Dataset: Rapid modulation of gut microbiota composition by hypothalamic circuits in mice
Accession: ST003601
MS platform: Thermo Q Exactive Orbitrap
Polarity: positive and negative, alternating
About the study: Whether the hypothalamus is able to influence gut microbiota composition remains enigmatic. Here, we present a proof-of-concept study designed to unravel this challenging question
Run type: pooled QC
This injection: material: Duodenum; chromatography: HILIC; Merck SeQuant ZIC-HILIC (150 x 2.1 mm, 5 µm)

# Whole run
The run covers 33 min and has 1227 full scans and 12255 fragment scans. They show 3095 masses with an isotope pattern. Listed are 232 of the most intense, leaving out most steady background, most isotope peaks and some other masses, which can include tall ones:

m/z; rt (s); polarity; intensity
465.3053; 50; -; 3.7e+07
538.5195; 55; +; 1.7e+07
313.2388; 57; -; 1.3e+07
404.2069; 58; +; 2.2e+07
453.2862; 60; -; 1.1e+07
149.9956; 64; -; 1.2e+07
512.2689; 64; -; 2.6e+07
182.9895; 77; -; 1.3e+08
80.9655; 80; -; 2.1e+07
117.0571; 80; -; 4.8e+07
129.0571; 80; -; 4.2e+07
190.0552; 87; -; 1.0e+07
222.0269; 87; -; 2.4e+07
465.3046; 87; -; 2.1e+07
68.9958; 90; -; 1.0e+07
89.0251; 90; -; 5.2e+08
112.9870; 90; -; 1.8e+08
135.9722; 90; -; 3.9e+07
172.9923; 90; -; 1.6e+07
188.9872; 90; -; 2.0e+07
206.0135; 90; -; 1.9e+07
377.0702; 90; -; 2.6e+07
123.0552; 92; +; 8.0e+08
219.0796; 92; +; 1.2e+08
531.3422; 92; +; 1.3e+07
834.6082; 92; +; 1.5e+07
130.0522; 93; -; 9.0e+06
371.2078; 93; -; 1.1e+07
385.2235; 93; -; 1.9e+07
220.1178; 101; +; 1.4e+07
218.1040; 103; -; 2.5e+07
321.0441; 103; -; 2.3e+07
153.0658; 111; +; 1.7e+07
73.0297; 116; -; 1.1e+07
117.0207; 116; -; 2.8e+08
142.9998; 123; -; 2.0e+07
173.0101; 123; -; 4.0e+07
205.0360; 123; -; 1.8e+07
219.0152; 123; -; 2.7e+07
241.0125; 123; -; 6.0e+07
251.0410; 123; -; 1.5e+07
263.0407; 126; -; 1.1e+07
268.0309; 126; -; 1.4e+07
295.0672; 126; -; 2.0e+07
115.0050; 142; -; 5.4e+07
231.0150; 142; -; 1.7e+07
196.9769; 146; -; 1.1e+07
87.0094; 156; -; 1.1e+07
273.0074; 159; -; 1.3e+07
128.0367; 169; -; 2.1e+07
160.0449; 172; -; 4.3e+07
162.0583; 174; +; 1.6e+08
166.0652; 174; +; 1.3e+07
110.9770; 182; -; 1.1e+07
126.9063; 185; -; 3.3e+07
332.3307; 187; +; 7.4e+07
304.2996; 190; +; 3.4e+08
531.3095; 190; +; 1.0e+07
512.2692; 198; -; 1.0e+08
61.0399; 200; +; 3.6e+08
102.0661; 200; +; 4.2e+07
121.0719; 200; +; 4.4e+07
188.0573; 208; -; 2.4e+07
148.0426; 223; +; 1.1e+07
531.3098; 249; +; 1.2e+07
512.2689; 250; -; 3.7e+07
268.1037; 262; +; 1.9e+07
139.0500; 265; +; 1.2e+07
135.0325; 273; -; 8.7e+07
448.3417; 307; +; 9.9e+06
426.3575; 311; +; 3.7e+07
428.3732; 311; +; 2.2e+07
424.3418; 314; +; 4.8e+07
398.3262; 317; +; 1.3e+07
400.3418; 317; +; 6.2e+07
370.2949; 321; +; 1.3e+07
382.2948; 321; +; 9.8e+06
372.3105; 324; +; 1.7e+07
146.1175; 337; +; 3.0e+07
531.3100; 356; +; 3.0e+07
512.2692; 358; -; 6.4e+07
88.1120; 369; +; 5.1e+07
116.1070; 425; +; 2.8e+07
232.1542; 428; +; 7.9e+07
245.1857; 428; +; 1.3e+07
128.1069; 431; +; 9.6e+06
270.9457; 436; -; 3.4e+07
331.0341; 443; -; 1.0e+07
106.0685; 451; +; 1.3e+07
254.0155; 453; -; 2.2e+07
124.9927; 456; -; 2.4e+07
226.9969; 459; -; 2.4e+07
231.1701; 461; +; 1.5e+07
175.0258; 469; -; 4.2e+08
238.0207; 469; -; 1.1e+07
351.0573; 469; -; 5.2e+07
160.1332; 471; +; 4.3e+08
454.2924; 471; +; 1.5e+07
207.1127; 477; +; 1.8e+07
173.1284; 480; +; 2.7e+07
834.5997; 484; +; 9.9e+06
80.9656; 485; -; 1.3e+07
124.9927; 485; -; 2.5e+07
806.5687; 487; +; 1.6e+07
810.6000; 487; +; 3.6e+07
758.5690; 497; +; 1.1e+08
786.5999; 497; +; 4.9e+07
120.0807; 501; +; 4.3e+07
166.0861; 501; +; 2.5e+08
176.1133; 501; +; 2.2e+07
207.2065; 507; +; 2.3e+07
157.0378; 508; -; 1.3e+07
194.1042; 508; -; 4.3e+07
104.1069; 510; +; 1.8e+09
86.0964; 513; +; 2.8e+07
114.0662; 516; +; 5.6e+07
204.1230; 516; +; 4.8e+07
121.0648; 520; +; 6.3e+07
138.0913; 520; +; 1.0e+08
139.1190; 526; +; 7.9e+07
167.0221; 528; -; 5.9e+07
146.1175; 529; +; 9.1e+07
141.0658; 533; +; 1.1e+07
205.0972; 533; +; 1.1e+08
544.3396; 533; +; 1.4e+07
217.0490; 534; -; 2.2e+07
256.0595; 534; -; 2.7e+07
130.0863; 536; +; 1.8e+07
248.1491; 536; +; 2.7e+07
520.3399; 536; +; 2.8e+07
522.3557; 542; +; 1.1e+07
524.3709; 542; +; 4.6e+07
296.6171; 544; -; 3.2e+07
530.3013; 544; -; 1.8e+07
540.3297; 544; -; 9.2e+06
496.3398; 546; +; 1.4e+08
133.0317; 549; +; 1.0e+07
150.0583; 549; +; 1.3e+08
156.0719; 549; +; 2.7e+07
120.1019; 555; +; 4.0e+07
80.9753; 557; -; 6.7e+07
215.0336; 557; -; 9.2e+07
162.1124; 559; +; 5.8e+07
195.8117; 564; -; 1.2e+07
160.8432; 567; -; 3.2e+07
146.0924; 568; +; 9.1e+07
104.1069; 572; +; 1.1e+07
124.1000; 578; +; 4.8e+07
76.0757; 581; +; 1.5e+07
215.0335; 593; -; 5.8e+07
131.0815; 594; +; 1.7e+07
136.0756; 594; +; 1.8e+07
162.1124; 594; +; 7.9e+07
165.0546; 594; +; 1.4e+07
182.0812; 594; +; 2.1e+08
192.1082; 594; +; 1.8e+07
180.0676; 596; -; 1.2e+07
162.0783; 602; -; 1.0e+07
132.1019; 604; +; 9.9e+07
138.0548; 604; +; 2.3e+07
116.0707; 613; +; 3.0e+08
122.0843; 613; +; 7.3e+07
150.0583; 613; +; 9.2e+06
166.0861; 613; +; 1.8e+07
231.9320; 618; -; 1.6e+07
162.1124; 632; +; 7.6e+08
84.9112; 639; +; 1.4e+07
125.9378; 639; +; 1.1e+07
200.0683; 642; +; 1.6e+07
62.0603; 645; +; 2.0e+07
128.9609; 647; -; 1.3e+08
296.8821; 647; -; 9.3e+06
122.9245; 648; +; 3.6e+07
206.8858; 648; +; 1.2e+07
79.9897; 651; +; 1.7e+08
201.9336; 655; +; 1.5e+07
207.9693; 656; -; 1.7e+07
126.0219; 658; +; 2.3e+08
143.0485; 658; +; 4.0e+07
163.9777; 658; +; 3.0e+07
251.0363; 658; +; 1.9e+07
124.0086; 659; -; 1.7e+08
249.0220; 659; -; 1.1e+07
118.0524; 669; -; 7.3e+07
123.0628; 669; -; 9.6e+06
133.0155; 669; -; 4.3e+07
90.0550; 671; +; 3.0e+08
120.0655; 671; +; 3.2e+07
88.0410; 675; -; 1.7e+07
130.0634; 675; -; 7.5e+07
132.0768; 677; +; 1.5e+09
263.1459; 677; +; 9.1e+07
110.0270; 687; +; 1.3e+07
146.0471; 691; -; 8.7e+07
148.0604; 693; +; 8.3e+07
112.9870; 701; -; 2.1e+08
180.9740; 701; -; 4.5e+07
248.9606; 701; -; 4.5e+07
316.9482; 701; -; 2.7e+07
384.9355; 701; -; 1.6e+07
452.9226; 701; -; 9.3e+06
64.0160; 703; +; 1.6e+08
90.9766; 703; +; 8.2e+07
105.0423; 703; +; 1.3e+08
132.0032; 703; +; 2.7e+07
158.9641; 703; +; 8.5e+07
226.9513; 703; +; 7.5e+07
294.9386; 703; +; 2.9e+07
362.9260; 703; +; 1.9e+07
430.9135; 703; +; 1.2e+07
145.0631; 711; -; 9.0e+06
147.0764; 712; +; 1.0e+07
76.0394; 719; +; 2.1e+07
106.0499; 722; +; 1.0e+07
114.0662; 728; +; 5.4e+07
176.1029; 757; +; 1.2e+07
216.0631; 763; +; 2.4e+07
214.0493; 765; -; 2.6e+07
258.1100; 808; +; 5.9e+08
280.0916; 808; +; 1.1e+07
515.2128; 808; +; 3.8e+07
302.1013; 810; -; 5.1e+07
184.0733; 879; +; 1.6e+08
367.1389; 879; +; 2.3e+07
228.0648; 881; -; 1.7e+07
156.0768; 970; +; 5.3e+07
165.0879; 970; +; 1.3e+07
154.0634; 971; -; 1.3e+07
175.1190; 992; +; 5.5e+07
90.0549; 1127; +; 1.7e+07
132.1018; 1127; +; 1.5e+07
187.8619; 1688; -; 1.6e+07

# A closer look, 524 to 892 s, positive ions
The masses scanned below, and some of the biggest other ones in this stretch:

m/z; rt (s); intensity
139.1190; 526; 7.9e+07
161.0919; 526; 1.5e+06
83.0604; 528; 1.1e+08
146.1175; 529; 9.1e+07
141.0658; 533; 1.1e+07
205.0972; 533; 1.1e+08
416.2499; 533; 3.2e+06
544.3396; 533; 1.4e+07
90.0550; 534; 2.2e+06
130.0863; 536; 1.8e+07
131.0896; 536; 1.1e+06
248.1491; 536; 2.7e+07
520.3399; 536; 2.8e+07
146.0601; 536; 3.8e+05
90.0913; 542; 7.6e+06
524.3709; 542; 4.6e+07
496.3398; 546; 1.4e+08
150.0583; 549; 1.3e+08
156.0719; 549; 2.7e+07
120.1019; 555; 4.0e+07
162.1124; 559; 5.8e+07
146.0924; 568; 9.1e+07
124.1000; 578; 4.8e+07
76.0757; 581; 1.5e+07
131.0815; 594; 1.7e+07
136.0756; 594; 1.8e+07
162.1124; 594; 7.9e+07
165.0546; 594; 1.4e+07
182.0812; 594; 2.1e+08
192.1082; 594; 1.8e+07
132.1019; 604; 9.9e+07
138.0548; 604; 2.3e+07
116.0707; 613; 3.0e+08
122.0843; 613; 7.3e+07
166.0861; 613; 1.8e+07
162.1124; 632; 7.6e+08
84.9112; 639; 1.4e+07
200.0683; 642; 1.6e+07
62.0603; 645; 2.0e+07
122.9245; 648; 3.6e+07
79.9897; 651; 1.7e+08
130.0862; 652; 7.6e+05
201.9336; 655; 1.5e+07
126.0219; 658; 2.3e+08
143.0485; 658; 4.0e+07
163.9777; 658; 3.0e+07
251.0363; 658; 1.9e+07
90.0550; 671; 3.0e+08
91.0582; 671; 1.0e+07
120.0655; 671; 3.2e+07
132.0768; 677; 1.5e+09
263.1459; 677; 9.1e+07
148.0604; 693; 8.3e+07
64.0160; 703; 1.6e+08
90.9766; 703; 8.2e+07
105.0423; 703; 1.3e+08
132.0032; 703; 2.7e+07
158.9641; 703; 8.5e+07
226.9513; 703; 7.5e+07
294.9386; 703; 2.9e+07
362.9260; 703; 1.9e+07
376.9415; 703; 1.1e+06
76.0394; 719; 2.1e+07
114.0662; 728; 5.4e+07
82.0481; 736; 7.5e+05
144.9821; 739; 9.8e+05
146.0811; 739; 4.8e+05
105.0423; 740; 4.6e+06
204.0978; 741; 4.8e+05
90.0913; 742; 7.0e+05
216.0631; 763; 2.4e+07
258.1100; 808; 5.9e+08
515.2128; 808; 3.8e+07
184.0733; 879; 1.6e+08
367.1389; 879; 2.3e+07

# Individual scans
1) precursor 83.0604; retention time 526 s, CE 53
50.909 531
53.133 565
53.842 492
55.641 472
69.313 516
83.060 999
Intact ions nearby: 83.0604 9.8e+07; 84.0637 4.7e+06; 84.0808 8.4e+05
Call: The ion is C4H7N2+. A better scan would help confirm this. Some main peaks are unassigned, so the spectrum may be mixed.

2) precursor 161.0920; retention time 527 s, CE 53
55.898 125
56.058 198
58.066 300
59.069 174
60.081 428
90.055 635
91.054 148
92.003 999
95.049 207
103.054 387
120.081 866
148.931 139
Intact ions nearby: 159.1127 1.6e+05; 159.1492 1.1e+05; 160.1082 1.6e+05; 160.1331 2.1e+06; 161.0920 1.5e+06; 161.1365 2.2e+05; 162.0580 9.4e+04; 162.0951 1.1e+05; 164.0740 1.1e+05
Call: The ion is C6H13N2O3+.

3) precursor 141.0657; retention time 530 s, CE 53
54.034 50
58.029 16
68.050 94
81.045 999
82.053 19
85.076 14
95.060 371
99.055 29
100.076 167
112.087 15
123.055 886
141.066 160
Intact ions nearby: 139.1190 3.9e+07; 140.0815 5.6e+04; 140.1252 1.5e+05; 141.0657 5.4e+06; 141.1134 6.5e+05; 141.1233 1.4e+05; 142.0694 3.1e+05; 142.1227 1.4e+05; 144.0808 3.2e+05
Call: [M+H]+ of C6H8N2O2; best candidate, uncertain: imidazole propionate, O=C(O)CCc1c[nH]cn1. Class: Azoles.
Peaks: 54.034 = C3H4N+ loss of C3H5NO2 | 68.050 = C4H6N+ loss of C2H3NO2 | 81.045 = C4H5N2+ loss of C2H4O2 | 95.060 = C5H7N2+ loss of CH2O2 | 123.055 = C6H7N2O+ loss of H2O | 141.066 = C6H9N2O2+ (precursor)
Possible structures for C6H8N2O2 [M+H]+ (probability): imidazole propionate, O=C(O)CCc1c[nH]cn1, p=52% | 2-(1,2-dihydropyrazin-2-yl)acetic acid, O=C(O)CC1C=NC=CN1, p=5% | other, p=43%

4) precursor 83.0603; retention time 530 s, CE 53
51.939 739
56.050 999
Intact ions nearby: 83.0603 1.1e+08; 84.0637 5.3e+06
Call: Ion C4H7N2+, likely [M+H]+ of C4H6N2; structure open. A better scan would help confirm this.
Peaks: 56.050 = C3H6N+ loss of HCN
Possible structures for C4H6N2 [M+H]+ (probability): Fomepizole, Cc1cn[nH]c1, p=29% | 4-methylimidazole, Cc1cnc[nH]1, p=5% | other, p=66%

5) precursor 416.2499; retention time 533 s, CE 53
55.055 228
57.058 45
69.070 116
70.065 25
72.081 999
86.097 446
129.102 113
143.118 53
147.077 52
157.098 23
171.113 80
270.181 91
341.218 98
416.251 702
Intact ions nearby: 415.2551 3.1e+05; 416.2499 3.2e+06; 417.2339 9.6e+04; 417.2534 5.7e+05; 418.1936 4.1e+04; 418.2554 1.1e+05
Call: Tentatively CCC(C)C(N)C(=O)NCC(=O)NC(C(=O)NC(C)C(=O)NCC(=O)O)C(C)C or a related isomer (C18H33N5O6, [M+H]+). Class: Polypeptides.
Peaks: 55.055 = C4H7+ | 69.070 = C5H9+ | 72.081 = C4H10N+ | 86.097 = C5H12N+ | 129.102 = C6H13N2O+ | 143.118 = C7H15N2O+ | 147.077 = C5H11N2O3+ | 171.113 = C8H15N2O2+ | 270.181 = C13H24N3O3+ | 341.218 = C16H29N4O4+ loss of C2H5NO2 | 416.251 = C18H34N5O6+ (precursor)

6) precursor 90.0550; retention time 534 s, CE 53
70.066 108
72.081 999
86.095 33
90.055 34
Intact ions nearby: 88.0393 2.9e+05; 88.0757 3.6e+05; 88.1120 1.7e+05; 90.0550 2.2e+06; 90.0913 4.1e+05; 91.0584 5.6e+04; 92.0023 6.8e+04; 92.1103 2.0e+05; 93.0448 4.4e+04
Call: Tentative composition C3H8NO2+. Some main peaks are unassigned, so the spectrum may be mixed.

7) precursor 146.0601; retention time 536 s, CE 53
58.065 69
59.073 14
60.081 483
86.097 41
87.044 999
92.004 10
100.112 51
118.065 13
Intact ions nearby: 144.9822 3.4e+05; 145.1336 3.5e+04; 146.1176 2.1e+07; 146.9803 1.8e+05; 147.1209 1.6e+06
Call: Tentative composition C9H8NO+. Possibly formed in the source. Some main peaks are unassigned, so the spectrum may be mixed. The spectrum may be mixed.

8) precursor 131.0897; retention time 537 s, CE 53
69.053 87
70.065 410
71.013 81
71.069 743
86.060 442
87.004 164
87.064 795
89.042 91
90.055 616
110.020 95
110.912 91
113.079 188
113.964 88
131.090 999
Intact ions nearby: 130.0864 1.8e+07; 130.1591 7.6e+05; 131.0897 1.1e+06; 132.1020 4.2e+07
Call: The ion is C6H12NO2+. The selected precursor is its M+1 isotope peak.

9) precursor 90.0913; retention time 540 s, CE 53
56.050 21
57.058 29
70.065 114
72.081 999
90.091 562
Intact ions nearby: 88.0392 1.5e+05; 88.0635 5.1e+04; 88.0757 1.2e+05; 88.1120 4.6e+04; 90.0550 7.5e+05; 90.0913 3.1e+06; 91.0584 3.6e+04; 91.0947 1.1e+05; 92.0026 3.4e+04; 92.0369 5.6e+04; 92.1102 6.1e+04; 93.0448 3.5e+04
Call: Likely Dimethylethanolamine, CN(C)CCO (C4H11NO, [M+H]+). Class: Organonitrogen compounds.
Peaks: 72.081 = C4H10N+ loss of H2O | 90.091 = C4H12NO+ (precursor)
Possible structures for C4H11NO [M+H]+ (probability): Dimethylethanolamine, CN(C)CCO, p=77% | other, p=23%

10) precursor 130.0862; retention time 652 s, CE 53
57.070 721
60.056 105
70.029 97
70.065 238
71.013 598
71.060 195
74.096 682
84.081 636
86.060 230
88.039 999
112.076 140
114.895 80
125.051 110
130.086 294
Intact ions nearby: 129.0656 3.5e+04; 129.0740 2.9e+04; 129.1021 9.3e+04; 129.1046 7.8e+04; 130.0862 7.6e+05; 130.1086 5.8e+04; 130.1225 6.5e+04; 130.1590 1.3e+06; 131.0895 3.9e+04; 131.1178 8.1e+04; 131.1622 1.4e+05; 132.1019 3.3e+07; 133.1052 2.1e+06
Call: Ion C6H12NO2+, likely [M+H]+ of C6H11NO2; structure open. The spectrum may be mixed.
Peaks: 57.070 = C4H9+ loss of C2H3NO2 | 70.029 = C3H4NO+ loss of C3H8O | 70.065 = C4H8N+ loss of C2H4O2 | 71.013 = C3H3O2+ loss of C3H9N | 74.096 = C4H12N+ loss of C2O2 | 84.081 = C5H10N+ loss of CH2O2 | 86.060 = C4H8NO+ loss of C2H4O | 88.039 = C3H6NO2+ loss of C3H6 | 112.076 = C6H10NO+ loss of H2O | 130.086 = C6H12NO2+ (precursor)

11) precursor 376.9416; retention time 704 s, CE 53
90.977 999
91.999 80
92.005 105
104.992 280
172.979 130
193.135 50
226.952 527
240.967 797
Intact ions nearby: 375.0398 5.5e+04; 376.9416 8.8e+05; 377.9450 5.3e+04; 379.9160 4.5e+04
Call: Probably not a sample metabolite as such: salt cluster ion, C6H3O6F6Na4+.

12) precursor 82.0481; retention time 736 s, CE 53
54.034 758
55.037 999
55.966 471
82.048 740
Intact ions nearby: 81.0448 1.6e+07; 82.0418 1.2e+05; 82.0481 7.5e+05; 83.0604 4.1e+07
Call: The ion is C4H5N2+. The selected precursor is its M+1 isotope peak.

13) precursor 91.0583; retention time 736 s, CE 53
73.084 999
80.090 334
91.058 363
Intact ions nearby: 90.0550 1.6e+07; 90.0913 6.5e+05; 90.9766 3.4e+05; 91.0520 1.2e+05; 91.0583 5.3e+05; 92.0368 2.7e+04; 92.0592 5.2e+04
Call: The ion is C3H8NO2+. The selected precursor is its M+1 isotope peak.

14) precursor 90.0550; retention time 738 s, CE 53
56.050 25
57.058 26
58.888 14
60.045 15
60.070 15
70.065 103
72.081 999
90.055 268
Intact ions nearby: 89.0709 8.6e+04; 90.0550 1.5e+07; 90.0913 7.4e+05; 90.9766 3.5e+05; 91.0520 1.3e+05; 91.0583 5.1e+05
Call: Tentative composition C3H8NO2+. Possibly formed in the source. Some main peaks are unassigned, so the spectrum may be mixed.

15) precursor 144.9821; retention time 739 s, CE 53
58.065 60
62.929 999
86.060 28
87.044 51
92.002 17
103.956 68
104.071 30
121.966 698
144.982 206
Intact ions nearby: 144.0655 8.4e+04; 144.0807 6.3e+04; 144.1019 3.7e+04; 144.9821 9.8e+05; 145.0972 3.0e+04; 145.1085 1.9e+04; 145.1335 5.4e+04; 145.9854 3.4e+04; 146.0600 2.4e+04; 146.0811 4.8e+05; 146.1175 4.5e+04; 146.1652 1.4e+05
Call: Reads as inorganic or metal-containing ion.

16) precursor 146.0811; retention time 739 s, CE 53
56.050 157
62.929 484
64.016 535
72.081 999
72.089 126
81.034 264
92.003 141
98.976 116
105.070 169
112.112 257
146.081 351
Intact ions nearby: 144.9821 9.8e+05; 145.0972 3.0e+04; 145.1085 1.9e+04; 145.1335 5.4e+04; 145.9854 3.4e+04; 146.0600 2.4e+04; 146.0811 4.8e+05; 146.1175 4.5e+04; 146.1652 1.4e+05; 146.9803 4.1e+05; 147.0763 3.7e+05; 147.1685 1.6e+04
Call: Ion C6H12NO3+, likely [M+H]+ of C6H11NO3; structure open. Class: Carboxylic acids and derivatives.
Peaks: 56.050 = C3H6N+ loss of C3H6O3 | 72.081 = C4H10N+ loss of C2H2O3 | 81.034 = C5H5O+ | 146.081 = C6H12NO3+ (precursor)
Possible structures for C6H11NO3 [M+H]+ (probability): O=C(O)C1CCC(O)CN1, p=7% | 3-amino-4-methyl-2-oxopentanoic acid, CC(C)C(N)C(=O)C(=O)O, p=5% | 2-formamido-3-methylbutanoic acid, CC(C)C(NC=O)C(=O)O, p=5% | other, p=83%

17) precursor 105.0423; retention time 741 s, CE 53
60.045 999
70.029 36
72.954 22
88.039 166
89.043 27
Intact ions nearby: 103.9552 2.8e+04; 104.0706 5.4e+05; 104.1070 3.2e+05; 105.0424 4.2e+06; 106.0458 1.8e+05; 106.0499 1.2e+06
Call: Tentative composition C4H6N2Na+. Another ion of the same compound would help confirm this. Some main peaks are unassigned, so the spectrum may be mixed.

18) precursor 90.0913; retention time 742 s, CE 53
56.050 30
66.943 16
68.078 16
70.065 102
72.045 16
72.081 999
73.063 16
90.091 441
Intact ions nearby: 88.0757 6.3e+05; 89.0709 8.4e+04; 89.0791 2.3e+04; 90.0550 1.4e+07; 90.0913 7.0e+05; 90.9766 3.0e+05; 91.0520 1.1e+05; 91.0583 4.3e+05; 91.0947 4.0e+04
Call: Likely Dimethylethanolamine, CN(C)CCO (C4H11NO, [M+H]+). Class: Organonitrogen compounds. The spectrum may be mixed.
Peaks: 72.081 = C4H10N+ loss of H2O | 90.091 = C4H12NO+ (precursor)
Possible structures for C4H11NO [M+H]+ (probability): Dimethylethanolamine, CN(C)CCO, p=77% | other, p=23%

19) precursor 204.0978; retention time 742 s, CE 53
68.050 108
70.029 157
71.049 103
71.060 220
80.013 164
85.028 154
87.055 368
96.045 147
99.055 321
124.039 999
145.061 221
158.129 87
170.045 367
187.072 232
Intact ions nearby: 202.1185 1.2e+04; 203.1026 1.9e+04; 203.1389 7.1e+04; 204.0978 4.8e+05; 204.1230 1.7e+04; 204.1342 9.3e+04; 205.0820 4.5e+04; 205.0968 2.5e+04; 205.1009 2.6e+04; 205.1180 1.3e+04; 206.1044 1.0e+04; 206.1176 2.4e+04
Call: Tentatively Asn-Ala, CC(NC(=O)C(N)CC(N)=O)C(=O)O or a related isomer (C7H13N3O4, [M+H]+). Class: Carboxylic acids and derivatives.
Peaks: 68.050 = C4H6N+ | 70.029 = C3H4NO+ | 71.049 = C4H7O+ | 71.060 = C3H7N2+ | 80.013 = C4H2NO+ | 85.028 = C4H5O2+ | 87.055 = C3H7N2O+ | 96.045 = C5H6NO+ | 99.055 = C4H7N2O+ | 124.039 = C6H6NO2+ | 145.061 = C5H9N2O3+ loss of C2H5NO | 187.072 = C7H11N2O4+ loss of NH3

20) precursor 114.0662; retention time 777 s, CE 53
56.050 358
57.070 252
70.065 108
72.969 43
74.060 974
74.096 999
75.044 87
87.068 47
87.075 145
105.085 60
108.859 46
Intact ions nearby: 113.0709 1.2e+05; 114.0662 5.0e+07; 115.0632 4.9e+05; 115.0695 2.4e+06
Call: Tentative composition C4H8N3O+. A better scan would help confirm this.

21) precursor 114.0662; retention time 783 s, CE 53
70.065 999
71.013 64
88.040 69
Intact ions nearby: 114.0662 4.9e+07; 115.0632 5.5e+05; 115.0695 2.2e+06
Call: Ion C4H8N3O+, likely [M+H]+ of C4H7N3O; structure open.

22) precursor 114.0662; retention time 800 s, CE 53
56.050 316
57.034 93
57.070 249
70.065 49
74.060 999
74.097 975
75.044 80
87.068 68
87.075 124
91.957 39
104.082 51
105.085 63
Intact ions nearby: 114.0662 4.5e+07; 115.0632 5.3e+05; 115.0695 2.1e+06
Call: The ion is C4H8N3O+. A better scan would help confirm this. Some main peaks are unassigned, so the spectrum may be mixed.

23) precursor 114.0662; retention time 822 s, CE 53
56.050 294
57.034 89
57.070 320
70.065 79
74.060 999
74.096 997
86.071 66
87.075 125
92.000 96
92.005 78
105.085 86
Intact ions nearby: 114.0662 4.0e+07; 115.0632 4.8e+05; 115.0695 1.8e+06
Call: The ion is C4H8N3O+. A better scan would help confirm this. Some main peaks are unassigned, so the spectrum may be mixed.

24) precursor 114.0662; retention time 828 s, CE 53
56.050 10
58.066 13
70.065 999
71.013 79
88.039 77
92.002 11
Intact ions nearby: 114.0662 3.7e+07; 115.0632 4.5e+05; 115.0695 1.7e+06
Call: Ion C4H8N3O+, likely [M+H]+ of C4H7N3O; structure open.

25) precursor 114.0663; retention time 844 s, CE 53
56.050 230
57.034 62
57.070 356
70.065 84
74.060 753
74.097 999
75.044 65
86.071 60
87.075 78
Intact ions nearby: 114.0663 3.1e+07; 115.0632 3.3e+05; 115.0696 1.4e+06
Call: The ion is C4H8N3O+. A better scan would help confirm this. Some main peaks are unassigned, so the spectrum may be mixed.

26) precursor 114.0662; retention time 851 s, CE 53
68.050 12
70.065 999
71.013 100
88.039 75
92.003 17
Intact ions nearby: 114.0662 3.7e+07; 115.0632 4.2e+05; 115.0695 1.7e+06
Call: Ion C4H8N3O+, likely [M+H]+ of C4H7N3O; structure open.

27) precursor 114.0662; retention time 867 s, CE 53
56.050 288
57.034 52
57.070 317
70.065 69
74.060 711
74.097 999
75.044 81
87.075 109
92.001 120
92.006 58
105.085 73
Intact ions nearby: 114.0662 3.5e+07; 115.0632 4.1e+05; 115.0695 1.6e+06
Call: The ion is C4H8N3O+. A better scan would help confirm this. Some main peaks are unassigned, so the spectrum may be mixed.

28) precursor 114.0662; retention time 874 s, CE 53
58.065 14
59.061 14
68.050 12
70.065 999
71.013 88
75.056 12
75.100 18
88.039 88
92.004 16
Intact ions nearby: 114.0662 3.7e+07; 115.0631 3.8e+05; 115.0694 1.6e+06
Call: Ion C4H8N3O+, likely [M+H]+ of C4H7N3O; structure open.

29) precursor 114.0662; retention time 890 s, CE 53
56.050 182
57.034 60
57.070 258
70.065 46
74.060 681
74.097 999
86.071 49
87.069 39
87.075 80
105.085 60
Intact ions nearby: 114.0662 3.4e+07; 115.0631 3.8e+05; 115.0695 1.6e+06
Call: The ion is C4H8N3O+. A better scan would help confirm this. Some main peaks are unassigned, so the spectrum may be mixed.

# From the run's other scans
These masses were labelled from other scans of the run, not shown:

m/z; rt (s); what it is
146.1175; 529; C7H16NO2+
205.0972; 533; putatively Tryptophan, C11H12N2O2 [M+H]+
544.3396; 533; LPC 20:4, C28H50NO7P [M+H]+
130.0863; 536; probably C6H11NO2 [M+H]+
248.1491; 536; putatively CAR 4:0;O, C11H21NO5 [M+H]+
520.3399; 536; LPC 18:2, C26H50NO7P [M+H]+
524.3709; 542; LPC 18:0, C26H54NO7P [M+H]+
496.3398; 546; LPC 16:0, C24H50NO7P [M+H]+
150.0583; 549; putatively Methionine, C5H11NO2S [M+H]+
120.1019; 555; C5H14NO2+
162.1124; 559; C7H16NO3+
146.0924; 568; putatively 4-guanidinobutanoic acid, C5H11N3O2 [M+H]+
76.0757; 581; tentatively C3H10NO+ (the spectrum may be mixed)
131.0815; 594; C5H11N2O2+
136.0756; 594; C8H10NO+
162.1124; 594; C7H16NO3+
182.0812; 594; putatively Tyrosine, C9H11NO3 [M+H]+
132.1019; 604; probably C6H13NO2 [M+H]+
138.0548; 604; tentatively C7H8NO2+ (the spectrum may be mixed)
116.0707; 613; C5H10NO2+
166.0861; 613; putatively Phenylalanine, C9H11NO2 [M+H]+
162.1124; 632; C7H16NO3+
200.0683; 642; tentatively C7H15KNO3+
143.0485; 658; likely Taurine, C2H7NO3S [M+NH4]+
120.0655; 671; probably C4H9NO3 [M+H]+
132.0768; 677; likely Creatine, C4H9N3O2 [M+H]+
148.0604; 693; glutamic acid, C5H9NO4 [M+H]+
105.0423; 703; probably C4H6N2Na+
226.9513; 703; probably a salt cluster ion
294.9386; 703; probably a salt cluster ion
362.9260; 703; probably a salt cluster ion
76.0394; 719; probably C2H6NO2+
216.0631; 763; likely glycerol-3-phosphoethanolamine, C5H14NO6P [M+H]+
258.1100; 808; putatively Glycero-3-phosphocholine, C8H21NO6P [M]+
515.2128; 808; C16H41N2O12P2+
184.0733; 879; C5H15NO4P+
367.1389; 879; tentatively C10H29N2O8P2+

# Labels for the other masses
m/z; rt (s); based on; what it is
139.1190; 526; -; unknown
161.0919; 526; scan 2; probably C6H13N2O3+
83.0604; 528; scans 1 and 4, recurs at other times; probably C4H6N2 [M+H]+ (perhaps background, or a peak's tail)
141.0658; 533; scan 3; tentatively imidazole propionate, C6H8N2O2 [M+H]+
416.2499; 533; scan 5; tentatively CCC(C)C(N)C(=O)NCC(=O)NC(C(=O)NC(C)C(=O)NCC(=O)O)C(C)C or an isomer, C18H33N5O6 [M+H]+
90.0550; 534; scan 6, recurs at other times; tentatively C3H8NO2+ (the spectrum may be mixed) (perhaps background, or a peak's tail)
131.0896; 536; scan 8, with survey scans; probably an isotope peak of 130.0863
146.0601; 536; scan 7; tentatively C9H8NO+ (the spectrum may be mixed)
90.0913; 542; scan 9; likely Dimethylethanolamine, C4H11NO [M+H]+
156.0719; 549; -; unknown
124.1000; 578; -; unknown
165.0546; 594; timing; probably [M+H-NH3]+ of the molecule that gives 182.0812 (putatively Tyrosine)
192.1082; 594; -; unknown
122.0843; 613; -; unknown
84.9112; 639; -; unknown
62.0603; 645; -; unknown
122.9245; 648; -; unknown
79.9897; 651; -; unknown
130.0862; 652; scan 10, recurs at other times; probably C6H11NO2 [M+H]+ (the spectrum may be mixed) (perhaps background, or a peak's tail)
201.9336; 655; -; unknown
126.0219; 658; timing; probably [M+H]+ of the molecule that gives 143.0485 (likely Taurine)
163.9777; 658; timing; probably [M+K]+ of the molecule that gives 143.0485 (likely Taurine)
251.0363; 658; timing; probably [2M+H]+ of the molecule that gives 143.0485 (likely Taurine)
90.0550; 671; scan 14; tentatively C3H8NO2+ (the spectrum may be mixed)
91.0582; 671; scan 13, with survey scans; probably an isotope peak of 90.0550
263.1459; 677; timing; probably [2M+H]+ of the molecule that gives 132.0768 (likely Creatine)
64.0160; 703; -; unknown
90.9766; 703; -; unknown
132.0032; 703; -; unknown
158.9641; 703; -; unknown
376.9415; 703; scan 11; probably a salt cluster ion
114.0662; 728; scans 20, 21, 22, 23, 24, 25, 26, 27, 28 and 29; probably C4H7N3O [M+H]+
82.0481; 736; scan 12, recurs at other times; perhaps an isotope peak of C4H5N2+ (perhaps background, or a peak's tail)
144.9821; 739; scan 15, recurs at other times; probably an inorganic or metal-containing ion (perhaps background, or a peak's tail)
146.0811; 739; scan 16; probably C6H11NO3 [M+H]+
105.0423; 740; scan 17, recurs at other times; tentatively C4H6N2Na+ (the spectrum may be mixed) (perhaps background, or a peak's tail)
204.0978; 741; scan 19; tentatively Asn-Ala or an isomer, C7H13N3O4 [M+H]+
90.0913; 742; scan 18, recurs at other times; likely Dimethylethanolamine, C4H11NO [M+H]+ (the spectrum may be mixed) (perhaps background, or a peak's tail)

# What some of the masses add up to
- At 594 s, 2 masses probably come from one molecule, putatively Tyrosine (C9H11NO3): 182.0812 [M+H]+ and 165.0546 [M+H-NH3]+.
- At 658 s, 4 masses probably come from one molecule, likely Taurine (C2H7NO3S): 143.0485 [M+NH4]+, 126.0219 [M+H]+, 163.9777 [M+K]+ and 251.0363 [2M+H]+.
- At 677 s, 2 masses probably come from one molecule, likely Creatine (C4H9N3O2): 132.0768 [M+H]+ and 263.1459 [2M+H]+.